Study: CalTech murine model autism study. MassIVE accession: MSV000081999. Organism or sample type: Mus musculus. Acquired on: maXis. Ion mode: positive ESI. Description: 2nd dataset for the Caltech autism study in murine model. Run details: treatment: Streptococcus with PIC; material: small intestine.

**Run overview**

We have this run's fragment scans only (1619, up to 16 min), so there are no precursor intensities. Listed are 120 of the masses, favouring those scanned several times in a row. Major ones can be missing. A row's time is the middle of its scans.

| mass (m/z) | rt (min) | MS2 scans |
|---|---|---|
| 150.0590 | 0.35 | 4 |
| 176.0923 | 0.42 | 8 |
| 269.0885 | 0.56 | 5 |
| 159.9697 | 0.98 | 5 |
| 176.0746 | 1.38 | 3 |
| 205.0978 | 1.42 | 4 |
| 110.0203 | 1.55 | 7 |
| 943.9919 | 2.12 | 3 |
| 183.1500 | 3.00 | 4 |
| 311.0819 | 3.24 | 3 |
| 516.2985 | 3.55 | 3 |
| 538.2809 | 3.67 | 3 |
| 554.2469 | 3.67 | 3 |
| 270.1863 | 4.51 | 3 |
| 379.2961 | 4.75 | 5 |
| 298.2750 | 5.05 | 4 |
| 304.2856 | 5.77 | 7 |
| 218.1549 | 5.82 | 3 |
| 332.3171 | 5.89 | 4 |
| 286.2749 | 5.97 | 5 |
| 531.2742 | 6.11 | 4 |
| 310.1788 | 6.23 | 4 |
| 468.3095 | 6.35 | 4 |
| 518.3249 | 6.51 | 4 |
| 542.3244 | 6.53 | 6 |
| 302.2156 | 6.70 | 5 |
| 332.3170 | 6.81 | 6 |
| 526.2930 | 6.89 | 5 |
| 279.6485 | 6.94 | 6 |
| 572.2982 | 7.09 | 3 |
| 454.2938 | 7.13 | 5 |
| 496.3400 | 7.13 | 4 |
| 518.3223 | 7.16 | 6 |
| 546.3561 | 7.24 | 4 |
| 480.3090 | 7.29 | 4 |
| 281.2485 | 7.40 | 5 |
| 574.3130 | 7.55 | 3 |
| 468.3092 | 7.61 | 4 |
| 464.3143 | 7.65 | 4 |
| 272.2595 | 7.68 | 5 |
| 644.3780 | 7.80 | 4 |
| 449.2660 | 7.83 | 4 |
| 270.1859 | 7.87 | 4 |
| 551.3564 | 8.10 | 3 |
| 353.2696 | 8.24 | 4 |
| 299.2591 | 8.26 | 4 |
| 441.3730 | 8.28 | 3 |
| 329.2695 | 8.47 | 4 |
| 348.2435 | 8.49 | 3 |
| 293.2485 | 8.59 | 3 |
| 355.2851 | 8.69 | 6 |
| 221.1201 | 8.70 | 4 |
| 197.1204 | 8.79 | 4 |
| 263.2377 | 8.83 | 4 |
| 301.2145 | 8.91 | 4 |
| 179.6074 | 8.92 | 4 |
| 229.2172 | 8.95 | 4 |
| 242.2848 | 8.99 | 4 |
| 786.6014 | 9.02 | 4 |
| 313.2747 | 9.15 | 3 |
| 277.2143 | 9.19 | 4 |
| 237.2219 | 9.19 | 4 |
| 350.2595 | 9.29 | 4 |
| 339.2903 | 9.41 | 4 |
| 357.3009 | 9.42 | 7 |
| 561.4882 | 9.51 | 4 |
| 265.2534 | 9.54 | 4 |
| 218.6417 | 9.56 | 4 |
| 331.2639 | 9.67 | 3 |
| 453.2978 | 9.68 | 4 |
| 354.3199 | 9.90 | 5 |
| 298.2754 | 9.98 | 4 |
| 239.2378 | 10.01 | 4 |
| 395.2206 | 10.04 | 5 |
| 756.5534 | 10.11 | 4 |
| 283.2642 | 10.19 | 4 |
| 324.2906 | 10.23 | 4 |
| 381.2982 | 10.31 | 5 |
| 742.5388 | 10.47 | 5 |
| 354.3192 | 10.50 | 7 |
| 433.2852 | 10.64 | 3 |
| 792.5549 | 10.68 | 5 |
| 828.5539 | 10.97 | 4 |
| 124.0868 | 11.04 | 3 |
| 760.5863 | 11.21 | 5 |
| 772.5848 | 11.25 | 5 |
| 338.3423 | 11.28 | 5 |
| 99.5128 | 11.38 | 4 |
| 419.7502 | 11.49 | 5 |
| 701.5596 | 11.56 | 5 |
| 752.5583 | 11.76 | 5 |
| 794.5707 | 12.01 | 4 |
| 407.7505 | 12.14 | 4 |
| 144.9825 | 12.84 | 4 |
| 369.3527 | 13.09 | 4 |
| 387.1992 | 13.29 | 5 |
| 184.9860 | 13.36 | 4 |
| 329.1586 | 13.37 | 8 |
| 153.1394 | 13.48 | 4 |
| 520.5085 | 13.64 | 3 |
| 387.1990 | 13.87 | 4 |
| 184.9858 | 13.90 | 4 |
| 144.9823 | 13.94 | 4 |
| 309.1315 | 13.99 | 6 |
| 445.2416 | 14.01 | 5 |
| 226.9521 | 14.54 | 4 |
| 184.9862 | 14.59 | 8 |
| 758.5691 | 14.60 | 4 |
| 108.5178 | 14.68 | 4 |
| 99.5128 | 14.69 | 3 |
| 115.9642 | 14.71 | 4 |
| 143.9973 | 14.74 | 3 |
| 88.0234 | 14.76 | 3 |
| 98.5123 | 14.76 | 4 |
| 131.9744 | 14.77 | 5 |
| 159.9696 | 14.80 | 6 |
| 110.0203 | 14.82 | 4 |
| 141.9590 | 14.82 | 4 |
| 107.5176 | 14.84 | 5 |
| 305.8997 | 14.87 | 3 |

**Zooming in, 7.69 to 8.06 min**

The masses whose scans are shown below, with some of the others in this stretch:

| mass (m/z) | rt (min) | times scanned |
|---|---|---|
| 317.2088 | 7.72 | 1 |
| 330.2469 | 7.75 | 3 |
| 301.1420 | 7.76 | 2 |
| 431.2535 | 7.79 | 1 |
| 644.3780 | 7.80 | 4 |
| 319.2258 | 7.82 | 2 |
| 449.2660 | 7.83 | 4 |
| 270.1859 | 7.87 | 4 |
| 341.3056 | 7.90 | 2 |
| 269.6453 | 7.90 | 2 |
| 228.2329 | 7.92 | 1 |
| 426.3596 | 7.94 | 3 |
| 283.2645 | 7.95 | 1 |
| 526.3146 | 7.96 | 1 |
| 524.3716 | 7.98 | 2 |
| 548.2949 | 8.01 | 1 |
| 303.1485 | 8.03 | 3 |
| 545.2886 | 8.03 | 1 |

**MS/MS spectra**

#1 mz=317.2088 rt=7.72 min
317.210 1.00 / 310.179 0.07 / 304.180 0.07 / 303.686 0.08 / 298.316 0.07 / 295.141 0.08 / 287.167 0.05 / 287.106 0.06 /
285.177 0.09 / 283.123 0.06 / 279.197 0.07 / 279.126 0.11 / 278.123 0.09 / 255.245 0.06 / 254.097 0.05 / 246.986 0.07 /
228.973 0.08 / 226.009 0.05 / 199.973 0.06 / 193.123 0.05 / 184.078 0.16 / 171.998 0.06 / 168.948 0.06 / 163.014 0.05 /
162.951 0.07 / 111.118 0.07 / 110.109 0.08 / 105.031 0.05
The ion is C18H30NaO3+. Another ion of the same compound would help confirm this.

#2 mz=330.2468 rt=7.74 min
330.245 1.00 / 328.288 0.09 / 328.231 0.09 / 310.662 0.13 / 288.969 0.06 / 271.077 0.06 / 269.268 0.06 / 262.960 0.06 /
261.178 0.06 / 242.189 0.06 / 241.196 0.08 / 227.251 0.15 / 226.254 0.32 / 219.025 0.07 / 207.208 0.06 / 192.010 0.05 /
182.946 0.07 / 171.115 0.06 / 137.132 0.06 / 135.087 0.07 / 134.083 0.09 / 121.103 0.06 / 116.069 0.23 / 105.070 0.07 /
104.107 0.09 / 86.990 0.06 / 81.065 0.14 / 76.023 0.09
By mass alone: 137.132 C10H17+, 105.070 C8H9+, 104.107 C5H14NO+. Often a marker: 104.107 (choline); isomers are possible.

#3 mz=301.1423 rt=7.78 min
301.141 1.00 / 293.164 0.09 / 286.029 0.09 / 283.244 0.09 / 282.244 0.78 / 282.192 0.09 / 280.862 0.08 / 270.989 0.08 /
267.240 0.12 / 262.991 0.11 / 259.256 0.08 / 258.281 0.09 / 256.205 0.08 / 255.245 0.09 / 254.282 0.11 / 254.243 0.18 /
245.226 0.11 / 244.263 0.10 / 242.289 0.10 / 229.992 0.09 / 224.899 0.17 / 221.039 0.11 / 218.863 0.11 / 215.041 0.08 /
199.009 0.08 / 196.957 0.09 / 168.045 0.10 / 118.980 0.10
Tentative composition C16H22NaO4+. A better scan would help confirm this. Much of the strong signal is not assigned to this ion.

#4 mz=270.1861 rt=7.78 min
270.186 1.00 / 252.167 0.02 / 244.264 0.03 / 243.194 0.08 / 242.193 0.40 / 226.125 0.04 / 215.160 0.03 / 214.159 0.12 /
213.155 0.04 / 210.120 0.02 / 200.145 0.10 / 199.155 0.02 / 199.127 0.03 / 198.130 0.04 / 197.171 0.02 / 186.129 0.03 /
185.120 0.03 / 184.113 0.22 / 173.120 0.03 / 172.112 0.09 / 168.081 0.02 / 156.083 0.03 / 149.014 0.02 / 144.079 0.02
Tentative composition C18H24NO+. A better scan would help confirm this.

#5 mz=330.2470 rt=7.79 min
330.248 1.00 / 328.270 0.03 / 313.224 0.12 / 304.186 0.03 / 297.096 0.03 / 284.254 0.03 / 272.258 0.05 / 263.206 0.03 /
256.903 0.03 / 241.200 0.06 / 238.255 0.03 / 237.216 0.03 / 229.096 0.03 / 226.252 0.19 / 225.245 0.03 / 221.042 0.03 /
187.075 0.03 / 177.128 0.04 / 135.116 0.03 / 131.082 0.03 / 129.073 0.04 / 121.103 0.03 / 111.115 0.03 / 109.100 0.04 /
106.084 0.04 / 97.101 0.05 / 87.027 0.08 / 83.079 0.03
Tentative composition C18H36NO2S+. A better scan would help confirm this.

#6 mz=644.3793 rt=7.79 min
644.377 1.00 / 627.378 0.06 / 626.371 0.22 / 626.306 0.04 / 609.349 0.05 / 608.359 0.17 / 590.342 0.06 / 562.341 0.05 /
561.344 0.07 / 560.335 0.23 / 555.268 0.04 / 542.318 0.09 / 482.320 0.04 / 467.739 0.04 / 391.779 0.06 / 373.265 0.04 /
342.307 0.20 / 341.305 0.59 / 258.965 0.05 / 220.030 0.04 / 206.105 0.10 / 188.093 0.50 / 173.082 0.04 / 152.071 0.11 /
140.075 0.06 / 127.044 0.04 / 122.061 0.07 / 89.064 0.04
C29H59NO12P+; most likely C29H58NO12P as [M+H]+. No structure assigned.
Annotated peaks: 644.377 precursor; 626.371 C29H57NO11P+; 608.359 C29H55NO10P+; 561.344 C28H52NO8P+•; 560.335 C28H51NO8P+; 341.305 C21H41O3+; 173.082 C8H13O4+; 152.071 C8H10NO2+; 122.061 C7H8NO+
Candidates for C29H58NO12P [M+H]+, with the chance of each: CCCCCCCCCCCCCCCCCC(=O)OCC(O)COP(=O)(O)OCCNCC1(O)OCC(O)C(O)C1O 32%; CCCCCCCCCCCCCCCCCC(=O)OC(CO)COP(=O)(O)OCCNCC1(O)OCC(O)C(O)C1O 17%; other 51%

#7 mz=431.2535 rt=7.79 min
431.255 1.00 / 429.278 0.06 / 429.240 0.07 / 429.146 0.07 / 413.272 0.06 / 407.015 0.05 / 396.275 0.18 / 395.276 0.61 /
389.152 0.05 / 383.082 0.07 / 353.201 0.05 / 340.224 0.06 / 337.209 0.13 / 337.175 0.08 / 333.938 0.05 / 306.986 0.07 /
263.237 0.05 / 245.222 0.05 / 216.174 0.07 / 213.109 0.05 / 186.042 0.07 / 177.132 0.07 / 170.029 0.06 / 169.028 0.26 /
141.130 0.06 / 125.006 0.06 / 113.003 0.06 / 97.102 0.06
Precursor loses HCl to 395.276. By mass alone: 97.102 C7H13+.

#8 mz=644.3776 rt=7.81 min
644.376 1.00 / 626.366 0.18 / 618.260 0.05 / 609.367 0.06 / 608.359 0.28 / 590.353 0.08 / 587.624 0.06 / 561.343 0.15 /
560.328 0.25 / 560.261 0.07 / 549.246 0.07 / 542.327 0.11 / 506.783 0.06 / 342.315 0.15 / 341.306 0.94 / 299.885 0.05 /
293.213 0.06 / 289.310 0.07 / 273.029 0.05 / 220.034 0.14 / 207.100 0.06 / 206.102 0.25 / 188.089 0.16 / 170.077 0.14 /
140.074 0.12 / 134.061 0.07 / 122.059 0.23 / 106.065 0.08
Tentative composition C29H59NO12P+.
Annotated peaks: 644.376 precursor; 626.366 C29H57NO11P+; 608.359 C29H55NO10P+; 542.327 C28H49NO7P+; 342.315 C24H40N+; 341.306 C21H41O3+; 134.061 C8H8NO+; 122.059 C7H8NO+; 106.065 C7H8N+
Candidates for C29H58NO12P [M+H]+, with the chance of each: CCCCCCCCCCCCCCCCCC(=O)OCC(O)COP(=O)(O)OCCNCC1(O)OCC(O)C(O)C1O 23%; CCCCCCCCCCCCCCCCCC(=O)OC(CO)COP(=O)(O)OCCNCC1(O)OCC(O)C(O)C1O 18%; other 59%

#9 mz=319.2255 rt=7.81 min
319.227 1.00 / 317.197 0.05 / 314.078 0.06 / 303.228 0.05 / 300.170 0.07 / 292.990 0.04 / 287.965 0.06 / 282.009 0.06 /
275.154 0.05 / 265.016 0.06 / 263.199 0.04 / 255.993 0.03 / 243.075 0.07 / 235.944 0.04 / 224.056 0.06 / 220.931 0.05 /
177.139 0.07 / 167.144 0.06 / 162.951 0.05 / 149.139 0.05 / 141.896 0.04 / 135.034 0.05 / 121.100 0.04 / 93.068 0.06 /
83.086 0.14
The ion is C18H32NaO3+. Another ion of the same compound would help confirm this.

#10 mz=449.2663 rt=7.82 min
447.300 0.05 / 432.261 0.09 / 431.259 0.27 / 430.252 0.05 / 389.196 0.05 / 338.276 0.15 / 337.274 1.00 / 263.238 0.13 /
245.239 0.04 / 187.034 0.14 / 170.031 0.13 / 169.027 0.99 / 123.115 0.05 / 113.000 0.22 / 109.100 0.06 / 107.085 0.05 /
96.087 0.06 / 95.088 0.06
C22H42O7P+; most likely C22H41O7P as [M+H]+. No structure assigned. Likely class: Glycerophospholipids. A better scan would help confirm this.
Annotated peaks: 337.274 C21H37O3+; 263.238 C18H31O+; 169.027 C4H10O5P+; 113.000 CH6O4P+; 107.085 C8H11+
Candidates for C22H41O7P [M+H]+, with the chance of each: CCCCCC=CCC=CCCCCCCCC(=O)OCC(O)COP(=O)(O)OC 45%; CCCCCC=CCC=CCCCCCCCC(=O)OC(CO)COP(=O)(O)OC (in silico) 4%; other 51%

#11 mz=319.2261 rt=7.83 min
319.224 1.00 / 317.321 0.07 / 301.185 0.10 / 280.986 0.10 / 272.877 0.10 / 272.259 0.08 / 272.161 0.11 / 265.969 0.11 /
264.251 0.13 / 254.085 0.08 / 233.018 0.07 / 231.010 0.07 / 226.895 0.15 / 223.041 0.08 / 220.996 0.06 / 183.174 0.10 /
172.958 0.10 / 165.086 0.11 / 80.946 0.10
Tentative composition C18H32NaO3+. Another ion of the same compound would help confirm this.

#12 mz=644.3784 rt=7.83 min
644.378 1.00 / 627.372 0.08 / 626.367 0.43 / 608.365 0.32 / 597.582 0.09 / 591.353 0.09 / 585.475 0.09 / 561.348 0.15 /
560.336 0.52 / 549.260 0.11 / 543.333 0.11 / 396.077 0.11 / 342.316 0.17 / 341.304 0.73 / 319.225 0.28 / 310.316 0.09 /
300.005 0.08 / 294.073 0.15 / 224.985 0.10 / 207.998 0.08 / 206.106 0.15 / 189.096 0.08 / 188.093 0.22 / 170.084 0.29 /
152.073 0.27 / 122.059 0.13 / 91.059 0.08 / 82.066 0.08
C29H59NO12P+; most likely C29H58NO12P as [M+H]+. No structure assigned. Likely class: Glycerophospholipids. A better scan would help confirm this.
Annotated peaks: 644.378 precursor; 626.367 C29H57NO11P+; 591.353 C26H56O12P+; 560.336 C28H51NO8P+; 342.316 C24H40N+; 341.304 C21H41O3+; 294.073 C10H17NO7P+; 188.093 C8H14NO4+; 122.059 C7H8NO+; 82.066 C5H8N+
Candidates for C29H58NO12P [M+H]+, with the chance of each: CCCCCCCCCCCCCCCCCC(=O)OCC(O)COP(=O)(O)OCCNCC1(O)OCC(O)C(O)C1O 29%; CCCCCCCCCCCCCCCCCC(=O)OC(CO)COP(=O)(O)OCCNCC1(O)OCC(O)C(O)C1O 15%; other 56%

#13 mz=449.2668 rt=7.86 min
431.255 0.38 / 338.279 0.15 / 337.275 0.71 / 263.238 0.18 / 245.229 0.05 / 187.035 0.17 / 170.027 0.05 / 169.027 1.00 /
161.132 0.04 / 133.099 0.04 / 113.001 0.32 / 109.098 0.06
Tentatively CCCCCC=CCC=CCCCCCCCC(=O)OCC(O)COP(=O)(O)OC or a related isomer (C22H41O7P, [M+H]+). Likely class: Glycerophospholipids.
Annotated peaks: 431.255 C22H40O6P+; 337.275 C21H37O3+; 263.238 C18H31O+; 169.027 C4H10O5P+; 161.132 C12H17+

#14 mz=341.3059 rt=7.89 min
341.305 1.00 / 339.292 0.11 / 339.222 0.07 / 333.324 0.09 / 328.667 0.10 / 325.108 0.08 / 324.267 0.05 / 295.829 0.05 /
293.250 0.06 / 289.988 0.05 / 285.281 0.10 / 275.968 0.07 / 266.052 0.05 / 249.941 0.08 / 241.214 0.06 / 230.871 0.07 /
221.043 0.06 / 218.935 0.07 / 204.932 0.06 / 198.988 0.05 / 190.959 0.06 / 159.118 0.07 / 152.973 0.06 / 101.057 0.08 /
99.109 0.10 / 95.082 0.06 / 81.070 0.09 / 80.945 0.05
Tentative composition C21H41O3+.

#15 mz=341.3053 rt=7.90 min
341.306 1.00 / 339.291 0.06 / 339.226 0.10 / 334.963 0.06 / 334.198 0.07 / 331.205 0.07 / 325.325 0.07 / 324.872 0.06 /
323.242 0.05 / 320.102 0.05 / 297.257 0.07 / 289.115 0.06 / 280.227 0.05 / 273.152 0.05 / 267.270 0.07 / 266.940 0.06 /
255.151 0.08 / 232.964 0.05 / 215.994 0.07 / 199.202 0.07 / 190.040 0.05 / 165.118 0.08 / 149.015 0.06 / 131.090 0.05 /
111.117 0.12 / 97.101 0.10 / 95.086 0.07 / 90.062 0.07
Tentative composition C21H41O3+.

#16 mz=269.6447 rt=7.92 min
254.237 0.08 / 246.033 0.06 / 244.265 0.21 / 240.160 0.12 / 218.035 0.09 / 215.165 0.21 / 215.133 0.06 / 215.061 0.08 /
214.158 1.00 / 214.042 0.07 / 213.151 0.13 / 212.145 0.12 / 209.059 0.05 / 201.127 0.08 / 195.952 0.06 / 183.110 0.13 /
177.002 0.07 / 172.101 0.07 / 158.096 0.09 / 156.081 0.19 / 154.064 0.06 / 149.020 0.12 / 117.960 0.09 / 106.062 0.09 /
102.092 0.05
No annotation.

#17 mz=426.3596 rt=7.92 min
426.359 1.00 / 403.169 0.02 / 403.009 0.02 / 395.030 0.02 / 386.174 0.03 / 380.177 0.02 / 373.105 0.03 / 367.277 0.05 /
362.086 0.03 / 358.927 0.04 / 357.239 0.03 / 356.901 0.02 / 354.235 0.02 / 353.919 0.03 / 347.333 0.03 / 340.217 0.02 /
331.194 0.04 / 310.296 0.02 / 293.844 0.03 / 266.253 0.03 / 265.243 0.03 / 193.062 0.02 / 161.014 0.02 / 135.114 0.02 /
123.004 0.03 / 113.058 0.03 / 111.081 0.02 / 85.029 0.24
Tentative composition C25H48NO4+.

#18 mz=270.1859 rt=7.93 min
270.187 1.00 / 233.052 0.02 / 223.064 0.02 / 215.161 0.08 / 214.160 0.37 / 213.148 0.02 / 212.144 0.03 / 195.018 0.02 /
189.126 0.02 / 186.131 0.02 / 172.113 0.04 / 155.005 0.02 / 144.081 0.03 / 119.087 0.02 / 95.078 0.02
C18H24NO+; most likely C18H23NO as [M+H]+. No structure assigned. A better scan would help confirm this.
Annotated peaks: 270.187 precursor; 214.160 C15H20N+; 212.144 C15H18N+; 172.113 C12H14N+; 144.081 C10H10N+

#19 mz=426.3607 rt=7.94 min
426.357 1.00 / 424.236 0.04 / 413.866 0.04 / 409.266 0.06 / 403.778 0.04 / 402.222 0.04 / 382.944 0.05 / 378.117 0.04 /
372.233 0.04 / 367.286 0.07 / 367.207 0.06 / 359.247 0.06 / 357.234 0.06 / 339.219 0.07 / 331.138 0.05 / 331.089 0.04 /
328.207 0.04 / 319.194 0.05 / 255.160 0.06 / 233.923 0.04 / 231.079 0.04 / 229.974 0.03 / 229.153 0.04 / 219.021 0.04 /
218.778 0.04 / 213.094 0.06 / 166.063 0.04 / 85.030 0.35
Tentative composition C25H48NO4+. A better scan would help confirm this.

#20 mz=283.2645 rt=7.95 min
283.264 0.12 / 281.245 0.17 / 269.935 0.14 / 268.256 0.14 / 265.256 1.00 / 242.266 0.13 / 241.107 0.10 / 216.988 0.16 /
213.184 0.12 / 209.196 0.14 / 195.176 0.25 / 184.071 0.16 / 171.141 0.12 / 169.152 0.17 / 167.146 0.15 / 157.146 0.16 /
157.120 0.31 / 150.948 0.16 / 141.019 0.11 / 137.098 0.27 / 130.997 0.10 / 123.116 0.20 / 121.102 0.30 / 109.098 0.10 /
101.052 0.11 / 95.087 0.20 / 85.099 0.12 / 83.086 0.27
Tentative composition C18H35O2+. Much of the strong signal is not assigned to this ion.

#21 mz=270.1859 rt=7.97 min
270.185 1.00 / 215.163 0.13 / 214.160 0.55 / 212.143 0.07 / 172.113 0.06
C18H24NO+; most likely C18H23NO as [M+H]+. No structure assigned. A better scan would help confirm this.
Annotated peaks: 270.185 precursor; 214.160 C15H20N+; 172.113 C12H14N+

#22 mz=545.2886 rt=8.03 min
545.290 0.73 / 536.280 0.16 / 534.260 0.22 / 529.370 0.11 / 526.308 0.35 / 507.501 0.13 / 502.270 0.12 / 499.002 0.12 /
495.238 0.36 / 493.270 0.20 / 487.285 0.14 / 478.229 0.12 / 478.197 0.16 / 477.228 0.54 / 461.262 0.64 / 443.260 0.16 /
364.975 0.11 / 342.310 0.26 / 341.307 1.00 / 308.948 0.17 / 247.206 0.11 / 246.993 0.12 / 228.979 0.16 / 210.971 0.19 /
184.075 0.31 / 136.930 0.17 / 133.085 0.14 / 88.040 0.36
Precursor loses C5H8 to 477.228. By mass alone: 88.040 C3H6NO2+.

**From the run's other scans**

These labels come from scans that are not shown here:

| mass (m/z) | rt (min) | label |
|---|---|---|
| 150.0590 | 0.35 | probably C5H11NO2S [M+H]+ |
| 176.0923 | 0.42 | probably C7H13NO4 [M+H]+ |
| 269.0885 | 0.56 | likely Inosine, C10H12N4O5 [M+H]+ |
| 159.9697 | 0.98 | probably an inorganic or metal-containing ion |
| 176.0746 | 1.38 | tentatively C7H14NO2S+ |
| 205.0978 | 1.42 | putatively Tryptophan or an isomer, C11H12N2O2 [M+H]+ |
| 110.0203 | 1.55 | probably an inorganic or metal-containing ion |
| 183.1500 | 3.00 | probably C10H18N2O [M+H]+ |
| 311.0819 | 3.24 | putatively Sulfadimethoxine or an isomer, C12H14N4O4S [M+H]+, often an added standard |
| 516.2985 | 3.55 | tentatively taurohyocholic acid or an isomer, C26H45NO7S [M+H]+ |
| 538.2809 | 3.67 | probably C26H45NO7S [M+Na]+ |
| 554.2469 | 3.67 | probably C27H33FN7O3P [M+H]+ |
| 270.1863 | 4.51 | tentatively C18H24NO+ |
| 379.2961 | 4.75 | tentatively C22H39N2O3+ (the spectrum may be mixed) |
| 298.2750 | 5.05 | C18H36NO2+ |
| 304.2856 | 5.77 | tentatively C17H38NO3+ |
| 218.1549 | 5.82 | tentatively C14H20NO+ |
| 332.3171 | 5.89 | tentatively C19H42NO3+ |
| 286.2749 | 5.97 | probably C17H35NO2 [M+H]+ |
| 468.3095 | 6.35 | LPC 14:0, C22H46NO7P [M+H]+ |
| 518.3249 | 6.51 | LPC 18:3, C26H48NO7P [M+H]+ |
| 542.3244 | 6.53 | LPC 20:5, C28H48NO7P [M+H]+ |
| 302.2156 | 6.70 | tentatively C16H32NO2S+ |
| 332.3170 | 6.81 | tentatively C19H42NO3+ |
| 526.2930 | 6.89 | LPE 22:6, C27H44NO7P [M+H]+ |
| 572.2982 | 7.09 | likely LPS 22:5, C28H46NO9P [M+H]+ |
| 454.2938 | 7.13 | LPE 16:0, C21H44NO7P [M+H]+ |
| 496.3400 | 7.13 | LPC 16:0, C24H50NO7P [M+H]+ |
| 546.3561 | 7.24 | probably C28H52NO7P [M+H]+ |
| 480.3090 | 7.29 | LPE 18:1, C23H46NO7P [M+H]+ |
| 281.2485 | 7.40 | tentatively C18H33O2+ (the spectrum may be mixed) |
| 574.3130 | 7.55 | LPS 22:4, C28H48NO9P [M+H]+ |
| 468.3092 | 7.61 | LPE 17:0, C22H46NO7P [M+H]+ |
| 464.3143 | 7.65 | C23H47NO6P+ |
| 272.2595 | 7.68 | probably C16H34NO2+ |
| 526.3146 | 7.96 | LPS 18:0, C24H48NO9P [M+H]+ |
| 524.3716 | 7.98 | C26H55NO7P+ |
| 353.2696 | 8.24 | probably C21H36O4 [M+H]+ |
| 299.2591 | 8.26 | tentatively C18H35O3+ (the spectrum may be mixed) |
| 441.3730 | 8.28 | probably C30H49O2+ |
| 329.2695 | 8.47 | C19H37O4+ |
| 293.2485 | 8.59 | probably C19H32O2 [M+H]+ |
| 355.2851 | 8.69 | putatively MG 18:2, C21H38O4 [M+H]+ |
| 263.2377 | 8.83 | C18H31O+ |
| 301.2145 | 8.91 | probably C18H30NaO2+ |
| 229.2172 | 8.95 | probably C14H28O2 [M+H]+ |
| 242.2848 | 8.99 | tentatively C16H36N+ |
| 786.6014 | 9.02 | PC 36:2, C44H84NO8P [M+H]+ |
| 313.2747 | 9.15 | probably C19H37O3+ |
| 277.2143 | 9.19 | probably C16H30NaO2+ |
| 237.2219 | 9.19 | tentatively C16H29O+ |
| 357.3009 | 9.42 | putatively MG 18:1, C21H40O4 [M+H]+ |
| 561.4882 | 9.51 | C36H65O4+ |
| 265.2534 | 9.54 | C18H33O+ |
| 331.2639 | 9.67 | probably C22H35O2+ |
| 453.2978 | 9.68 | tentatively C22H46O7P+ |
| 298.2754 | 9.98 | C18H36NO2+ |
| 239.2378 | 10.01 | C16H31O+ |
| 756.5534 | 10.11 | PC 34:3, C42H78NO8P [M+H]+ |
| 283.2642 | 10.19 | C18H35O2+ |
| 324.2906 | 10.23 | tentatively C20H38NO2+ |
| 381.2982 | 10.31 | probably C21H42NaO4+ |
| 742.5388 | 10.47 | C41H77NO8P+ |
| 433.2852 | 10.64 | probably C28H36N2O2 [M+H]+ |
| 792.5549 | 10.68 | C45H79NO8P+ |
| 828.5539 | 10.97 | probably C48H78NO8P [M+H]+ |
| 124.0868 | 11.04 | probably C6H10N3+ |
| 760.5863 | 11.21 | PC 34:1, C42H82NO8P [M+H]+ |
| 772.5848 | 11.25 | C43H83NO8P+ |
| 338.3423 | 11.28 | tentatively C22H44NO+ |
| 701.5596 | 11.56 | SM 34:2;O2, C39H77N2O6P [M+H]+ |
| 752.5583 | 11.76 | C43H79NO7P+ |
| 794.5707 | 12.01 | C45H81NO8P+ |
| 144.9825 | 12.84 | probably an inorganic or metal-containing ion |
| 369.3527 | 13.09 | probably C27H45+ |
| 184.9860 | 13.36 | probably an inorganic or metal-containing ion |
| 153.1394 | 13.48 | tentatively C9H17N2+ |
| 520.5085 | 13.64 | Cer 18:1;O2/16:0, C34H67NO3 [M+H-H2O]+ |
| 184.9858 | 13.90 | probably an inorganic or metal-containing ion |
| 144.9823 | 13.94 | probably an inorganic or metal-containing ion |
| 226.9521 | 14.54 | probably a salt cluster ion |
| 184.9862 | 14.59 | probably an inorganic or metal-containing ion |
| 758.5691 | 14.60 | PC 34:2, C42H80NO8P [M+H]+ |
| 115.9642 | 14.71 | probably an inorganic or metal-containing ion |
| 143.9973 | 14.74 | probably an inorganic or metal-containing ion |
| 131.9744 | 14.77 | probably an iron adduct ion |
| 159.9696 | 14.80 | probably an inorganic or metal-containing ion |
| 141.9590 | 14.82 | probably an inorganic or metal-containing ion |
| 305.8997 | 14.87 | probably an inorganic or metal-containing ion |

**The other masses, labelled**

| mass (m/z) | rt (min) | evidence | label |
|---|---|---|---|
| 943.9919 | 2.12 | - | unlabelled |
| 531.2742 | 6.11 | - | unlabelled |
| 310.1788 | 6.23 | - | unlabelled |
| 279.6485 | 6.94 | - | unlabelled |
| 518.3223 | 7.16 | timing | probably [M+Na]+ of the molecule that gives 496.3400 (LPC 16:0) |
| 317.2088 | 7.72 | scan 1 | probably C18H30NaO3+ |
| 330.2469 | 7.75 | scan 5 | tentatively C18H36NO2S+ |
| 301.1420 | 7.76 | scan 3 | tentatively C16H22NaO4+ (the spectrum may be mixed) |
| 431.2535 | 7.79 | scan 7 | unlabelled |
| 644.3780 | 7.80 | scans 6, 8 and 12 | probably C29H58NO12P [M+H]+ |
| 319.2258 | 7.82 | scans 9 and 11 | probably C18H32NaO3+ |
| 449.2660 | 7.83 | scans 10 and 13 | tentatively CCCCCC=CCC=CCCCCCCCC(=O)OCC(O)COP(=O)(O)OC or an isomer, C22H41O7P [M+H]+ |
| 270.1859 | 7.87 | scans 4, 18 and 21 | probably C18H23NO [M+H]+ |
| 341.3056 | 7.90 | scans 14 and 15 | tentatively C21H41O3+ |
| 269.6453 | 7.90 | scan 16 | unlabelled |
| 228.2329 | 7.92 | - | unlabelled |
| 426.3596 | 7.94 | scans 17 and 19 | tentatively C25H48NO4+ |
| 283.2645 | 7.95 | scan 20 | tentatively C18H35O2+ (the spectrum may be mixed) |
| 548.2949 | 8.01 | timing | probably [M+Na]+ of the molecule that gives 526.3146 (LPS 18:0) |
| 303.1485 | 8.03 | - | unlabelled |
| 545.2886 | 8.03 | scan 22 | unlabelled |
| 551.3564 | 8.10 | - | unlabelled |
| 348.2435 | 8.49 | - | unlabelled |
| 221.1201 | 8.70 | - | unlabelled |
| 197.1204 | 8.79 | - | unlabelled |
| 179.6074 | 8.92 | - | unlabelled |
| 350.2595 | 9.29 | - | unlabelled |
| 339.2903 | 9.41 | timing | probably [M+H-H2O]+ of the molecule that gives 357.3009 (putatively MG 18:1) |
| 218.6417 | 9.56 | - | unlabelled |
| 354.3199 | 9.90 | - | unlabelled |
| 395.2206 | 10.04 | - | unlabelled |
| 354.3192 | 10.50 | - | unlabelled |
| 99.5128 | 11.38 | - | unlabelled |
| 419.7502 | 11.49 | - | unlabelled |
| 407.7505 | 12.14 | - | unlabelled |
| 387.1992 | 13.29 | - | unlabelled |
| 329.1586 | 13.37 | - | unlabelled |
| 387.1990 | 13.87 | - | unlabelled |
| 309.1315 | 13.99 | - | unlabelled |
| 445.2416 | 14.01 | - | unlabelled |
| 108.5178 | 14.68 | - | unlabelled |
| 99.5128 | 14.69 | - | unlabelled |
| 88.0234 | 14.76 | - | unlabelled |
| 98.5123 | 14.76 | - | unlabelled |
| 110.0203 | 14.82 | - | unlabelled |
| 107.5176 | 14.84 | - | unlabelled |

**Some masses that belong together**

- At 7.13 min, 2 masses probably come from one molecule, LPC 16:0 (C24H50NO7P): 496.3400 [M+H]+ and 518.3223 [M+Na]+.
- At 7.96 min, 2 masses probably come from one molecule, LPS 18:0 (C24H48NO9P): 526.3146 [M+H]+ and 548.2949 [M+Na]+.
- At 9.42 min, 2 masses probably come from one molecule, putatively MG 18:1 (C21H40O4): 357.3009 [M+H]+ and 339.2903 [M+H-H2O]+.